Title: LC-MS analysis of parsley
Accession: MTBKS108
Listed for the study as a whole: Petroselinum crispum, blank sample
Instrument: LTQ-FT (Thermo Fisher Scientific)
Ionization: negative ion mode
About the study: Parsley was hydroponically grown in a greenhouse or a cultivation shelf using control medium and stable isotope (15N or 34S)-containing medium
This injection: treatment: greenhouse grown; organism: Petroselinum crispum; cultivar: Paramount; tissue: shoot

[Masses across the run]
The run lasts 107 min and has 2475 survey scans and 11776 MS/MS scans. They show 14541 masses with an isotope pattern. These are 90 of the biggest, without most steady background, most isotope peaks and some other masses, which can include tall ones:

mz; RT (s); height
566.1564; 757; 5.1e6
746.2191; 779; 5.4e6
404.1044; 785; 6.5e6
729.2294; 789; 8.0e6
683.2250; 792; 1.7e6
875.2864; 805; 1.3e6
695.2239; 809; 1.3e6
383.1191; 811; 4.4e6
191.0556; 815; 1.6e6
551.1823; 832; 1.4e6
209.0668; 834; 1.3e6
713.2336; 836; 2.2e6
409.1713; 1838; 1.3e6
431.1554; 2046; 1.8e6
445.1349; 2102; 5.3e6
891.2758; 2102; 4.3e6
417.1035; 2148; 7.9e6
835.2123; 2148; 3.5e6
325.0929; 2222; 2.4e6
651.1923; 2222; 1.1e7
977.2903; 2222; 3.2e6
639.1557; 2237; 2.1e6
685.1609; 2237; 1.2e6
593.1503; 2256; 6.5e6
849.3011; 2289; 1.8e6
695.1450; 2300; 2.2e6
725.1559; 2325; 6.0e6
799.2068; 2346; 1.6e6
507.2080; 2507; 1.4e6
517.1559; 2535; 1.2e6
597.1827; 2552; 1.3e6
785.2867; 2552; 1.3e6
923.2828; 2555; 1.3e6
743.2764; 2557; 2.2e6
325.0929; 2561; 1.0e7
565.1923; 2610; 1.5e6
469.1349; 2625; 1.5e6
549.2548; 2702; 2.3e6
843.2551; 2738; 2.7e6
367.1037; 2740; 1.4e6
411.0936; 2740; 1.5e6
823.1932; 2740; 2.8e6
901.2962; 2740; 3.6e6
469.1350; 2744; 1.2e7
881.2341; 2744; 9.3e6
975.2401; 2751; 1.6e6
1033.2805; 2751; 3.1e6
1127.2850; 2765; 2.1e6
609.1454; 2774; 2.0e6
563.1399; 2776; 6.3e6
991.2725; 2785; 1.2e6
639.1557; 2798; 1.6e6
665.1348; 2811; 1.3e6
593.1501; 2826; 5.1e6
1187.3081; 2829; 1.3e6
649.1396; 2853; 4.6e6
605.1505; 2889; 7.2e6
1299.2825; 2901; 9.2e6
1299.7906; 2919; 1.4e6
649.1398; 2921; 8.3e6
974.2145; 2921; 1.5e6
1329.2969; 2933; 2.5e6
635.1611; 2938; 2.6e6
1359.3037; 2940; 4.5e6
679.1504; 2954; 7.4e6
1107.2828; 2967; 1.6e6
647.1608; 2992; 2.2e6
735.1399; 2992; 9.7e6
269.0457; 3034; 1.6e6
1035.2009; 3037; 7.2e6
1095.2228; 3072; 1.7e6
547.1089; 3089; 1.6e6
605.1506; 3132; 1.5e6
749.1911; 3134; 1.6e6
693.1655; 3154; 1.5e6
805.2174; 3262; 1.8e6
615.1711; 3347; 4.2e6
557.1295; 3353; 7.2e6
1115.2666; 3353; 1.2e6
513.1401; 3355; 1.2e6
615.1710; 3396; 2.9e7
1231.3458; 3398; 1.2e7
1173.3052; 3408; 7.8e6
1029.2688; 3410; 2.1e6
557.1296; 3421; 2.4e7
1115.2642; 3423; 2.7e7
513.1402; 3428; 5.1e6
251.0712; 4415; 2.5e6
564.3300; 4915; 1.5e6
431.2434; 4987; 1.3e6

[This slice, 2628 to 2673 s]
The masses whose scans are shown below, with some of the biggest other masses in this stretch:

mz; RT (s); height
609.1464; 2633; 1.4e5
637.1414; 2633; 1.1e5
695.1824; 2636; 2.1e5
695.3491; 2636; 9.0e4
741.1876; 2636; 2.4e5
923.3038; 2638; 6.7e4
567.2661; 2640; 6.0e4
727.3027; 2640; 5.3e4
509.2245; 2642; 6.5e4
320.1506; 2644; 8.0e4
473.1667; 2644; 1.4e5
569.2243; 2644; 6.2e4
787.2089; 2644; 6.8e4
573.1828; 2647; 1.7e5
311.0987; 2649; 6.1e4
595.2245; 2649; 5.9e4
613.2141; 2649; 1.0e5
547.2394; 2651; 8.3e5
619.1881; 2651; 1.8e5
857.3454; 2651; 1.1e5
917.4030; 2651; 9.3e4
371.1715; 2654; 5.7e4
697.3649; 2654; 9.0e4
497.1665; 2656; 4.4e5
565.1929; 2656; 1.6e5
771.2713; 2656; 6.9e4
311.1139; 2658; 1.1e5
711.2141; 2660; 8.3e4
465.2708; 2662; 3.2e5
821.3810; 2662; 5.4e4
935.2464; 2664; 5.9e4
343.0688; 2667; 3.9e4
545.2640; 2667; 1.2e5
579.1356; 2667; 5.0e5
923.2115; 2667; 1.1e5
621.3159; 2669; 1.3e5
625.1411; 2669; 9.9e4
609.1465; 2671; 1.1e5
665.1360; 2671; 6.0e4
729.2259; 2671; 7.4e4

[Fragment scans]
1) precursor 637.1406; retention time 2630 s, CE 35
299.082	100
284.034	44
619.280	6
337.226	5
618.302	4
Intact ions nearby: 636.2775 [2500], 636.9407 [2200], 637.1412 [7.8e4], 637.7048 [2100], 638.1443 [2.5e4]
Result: Candidate ion formulas, none certain: C20H35N2O17P2-, score 0.20.

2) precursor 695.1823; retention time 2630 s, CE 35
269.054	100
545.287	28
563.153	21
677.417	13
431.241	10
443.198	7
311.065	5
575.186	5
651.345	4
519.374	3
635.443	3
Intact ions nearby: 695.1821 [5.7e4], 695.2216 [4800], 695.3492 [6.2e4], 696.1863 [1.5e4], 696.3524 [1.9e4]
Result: Ion formula probably C31H35O18-. This ion alone may not settle the call. The spectrum may be mixed.

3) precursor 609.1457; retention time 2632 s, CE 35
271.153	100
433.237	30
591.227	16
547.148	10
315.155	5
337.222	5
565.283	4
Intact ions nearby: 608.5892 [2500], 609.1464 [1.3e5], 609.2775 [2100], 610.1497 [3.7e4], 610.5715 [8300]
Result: Composition C27H29O16-; not identified further. This scan alone may not settle the call.

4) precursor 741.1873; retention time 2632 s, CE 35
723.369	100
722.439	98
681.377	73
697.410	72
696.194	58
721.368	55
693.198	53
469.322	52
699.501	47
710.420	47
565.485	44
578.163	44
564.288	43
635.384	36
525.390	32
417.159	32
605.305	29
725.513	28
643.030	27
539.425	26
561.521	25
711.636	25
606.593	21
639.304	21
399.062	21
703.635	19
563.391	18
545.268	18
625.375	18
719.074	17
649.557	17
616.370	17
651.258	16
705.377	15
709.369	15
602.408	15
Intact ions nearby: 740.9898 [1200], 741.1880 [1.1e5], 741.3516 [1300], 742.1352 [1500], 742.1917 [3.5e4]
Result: Ion formula probably C32H37O20-. Much of the strong signal is not assigned to this ion.

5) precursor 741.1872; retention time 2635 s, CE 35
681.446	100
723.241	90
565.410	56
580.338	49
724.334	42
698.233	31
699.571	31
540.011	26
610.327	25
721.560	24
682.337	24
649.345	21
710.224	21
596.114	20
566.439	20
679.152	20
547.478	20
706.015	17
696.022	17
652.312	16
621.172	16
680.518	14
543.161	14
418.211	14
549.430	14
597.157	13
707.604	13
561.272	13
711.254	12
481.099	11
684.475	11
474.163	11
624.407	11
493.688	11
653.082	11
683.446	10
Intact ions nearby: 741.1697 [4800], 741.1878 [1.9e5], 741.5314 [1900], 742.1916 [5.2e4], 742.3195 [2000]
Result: Ion formula probably C32H37O20-. Much of the strong signal is not assigned to this ion.

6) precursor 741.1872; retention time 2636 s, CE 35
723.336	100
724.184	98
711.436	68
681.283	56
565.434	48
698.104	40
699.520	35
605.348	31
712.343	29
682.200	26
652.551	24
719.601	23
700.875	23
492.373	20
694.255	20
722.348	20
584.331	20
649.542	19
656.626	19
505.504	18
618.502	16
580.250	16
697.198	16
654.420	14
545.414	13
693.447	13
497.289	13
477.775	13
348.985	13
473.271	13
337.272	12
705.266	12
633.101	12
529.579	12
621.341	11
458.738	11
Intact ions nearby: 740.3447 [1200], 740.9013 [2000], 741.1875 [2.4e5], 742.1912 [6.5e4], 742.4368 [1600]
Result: Ion formula probably C32H37O20-. Much of the strong signal is not assigned to this ion.

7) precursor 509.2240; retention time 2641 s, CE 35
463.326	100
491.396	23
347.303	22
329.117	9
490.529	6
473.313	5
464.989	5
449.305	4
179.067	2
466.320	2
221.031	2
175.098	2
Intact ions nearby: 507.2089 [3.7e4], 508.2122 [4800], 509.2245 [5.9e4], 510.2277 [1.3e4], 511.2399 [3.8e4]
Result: Ion formula probably C22H37O13-. This scan alone may not settle the call. Much of the strong signal is not assigned to this ion.

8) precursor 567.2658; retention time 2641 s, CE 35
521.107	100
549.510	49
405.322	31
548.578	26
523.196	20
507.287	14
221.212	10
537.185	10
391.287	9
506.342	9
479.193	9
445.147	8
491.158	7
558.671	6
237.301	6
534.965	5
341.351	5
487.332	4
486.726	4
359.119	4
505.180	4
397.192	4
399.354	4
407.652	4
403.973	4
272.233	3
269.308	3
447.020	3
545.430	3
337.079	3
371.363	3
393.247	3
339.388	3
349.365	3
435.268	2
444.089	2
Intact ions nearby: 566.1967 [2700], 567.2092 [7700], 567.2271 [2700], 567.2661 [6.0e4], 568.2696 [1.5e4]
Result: Ion formula probably C25H43O14-. This scan alone may not settle the call. Much of the strong signal is not assigned to this ion.

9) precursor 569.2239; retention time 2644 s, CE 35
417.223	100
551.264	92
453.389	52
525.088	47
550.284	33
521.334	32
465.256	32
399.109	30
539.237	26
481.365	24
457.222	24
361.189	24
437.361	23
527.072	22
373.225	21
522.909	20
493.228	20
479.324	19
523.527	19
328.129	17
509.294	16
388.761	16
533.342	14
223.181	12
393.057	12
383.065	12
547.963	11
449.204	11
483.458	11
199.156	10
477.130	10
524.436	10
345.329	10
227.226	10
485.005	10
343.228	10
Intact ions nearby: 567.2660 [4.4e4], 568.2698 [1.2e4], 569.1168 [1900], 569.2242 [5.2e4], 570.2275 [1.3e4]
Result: Ion formula probably C27H37O13-. Much of the strong signal is not assigned to this ion.

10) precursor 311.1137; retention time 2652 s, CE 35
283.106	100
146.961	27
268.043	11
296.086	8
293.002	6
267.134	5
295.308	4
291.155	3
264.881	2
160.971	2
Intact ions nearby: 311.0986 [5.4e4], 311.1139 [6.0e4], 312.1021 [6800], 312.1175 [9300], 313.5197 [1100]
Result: Candidate ion formulas, none certain: C14H14F3N4O-, score 0.12.

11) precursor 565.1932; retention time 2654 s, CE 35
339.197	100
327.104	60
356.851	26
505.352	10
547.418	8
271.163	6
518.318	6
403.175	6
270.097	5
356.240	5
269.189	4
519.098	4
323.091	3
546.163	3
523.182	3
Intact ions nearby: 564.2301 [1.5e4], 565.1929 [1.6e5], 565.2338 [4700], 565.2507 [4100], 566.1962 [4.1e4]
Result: Ion formula probably C27H33O13-.
Peaks:
m/z 339.197 C22H27O3-
m/z 403.175 C22H27O7- (C5H6O6 lost)

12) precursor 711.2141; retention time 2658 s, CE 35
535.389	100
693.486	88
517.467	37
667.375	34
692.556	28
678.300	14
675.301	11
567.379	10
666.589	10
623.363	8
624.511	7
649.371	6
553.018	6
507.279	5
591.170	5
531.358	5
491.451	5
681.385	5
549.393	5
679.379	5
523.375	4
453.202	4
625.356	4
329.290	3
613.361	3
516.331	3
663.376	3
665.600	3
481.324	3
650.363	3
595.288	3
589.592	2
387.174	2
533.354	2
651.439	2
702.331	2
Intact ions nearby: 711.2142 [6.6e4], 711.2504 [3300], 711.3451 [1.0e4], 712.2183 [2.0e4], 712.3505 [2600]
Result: Ion formula probably C32H39O18-. Much of the strong signal is not assigned to this ion.

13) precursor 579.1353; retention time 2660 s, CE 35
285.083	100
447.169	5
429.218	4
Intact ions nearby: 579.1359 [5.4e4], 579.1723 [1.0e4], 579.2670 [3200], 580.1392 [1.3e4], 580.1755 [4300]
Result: Ion formula probably C26H27O15-.
Peaks:
m/z 285.083 C9H17O10-

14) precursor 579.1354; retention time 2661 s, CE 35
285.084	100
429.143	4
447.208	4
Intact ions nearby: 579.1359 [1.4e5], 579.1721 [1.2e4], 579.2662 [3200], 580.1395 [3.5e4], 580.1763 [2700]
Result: Ion formula probably C26H27O15-. This scan alone may not settle the call.
Peaks:
m/z 285.084 C9H17O10-

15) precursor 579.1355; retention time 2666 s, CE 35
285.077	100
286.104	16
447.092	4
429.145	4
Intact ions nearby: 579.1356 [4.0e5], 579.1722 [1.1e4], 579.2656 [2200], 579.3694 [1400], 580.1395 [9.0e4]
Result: Ion formula probably C26H27O15-.
Peaks:
m/z 285.077 C16H13O5-

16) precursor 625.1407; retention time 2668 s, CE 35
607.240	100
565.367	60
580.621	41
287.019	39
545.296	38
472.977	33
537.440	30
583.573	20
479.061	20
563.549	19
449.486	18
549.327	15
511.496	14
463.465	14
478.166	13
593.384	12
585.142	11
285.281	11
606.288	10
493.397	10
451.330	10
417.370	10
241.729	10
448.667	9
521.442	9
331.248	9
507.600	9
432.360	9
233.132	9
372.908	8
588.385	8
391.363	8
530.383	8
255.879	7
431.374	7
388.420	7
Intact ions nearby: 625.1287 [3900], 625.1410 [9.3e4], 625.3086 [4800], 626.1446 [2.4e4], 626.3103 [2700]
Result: Ion formula probably C27H29O17-. Much of the strong signal is not assigned to this ion.

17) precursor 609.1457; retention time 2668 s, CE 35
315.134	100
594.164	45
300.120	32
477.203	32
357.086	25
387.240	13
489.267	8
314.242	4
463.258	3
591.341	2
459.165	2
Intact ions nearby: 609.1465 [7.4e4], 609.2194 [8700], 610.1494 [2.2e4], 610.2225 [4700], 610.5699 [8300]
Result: Ion formula probably C27H29O16-. This scan alone may not settle the call. Much of the strong signal is not assigned to this ion.

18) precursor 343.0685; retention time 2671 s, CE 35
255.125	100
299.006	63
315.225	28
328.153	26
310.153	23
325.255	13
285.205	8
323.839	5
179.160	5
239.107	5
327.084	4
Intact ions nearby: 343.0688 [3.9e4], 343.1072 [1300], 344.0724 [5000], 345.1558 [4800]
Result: Candidate ion formulas, none certain: C16H15N4OS2-, score 0.10.

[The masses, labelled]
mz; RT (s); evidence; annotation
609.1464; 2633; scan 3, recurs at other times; probably C27H29O16- (perhaps background, or a peak's tail)
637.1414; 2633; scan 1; unlabelled
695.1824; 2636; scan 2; tentatively C31H35O18- (the spectrum may be mixed)
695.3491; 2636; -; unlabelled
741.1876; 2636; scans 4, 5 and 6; tentatively C32H37O20- (the spectrum may be mixed)
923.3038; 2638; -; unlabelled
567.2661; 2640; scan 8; tentatively C25H43O14- (the spectrum may be mixed)
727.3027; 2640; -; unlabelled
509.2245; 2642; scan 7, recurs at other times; tentatively C22H37O13- (the spectrum may be mixed) (perhaps background, or a peak's tail)
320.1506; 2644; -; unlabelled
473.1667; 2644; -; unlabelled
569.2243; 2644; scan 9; tentatively C27H37O13- (the spectrum may be mixed)
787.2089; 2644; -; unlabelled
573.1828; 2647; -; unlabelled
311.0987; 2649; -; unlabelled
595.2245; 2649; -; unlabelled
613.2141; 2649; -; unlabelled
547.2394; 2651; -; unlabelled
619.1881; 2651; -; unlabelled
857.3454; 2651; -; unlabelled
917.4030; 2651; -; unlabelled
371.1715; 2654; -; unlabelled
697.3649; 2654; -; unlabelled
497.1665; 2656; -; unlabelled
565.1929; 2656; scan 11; tentatively C27H33O13-
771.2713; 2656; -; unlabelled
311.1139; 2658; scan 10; unlabelled
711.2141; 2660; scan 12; tentatively C32H39O18- (the spectrum may be mixed)
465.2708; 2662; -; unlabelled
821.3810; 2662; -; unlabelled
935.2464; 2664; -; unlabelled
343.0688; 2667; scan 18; unlabelled
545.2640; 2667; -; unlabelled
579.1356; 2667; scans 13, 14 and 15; tentatively C26H27O15-
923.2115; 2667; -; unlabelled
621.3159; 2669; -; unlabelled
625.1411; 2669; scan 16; tentatively C27H29O17- (the spectrum may be mixed)
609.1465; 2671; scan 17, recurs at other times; tentatively C27H29O16- (the spectrum may be mixed) (perhaps background, or a peak's tail)
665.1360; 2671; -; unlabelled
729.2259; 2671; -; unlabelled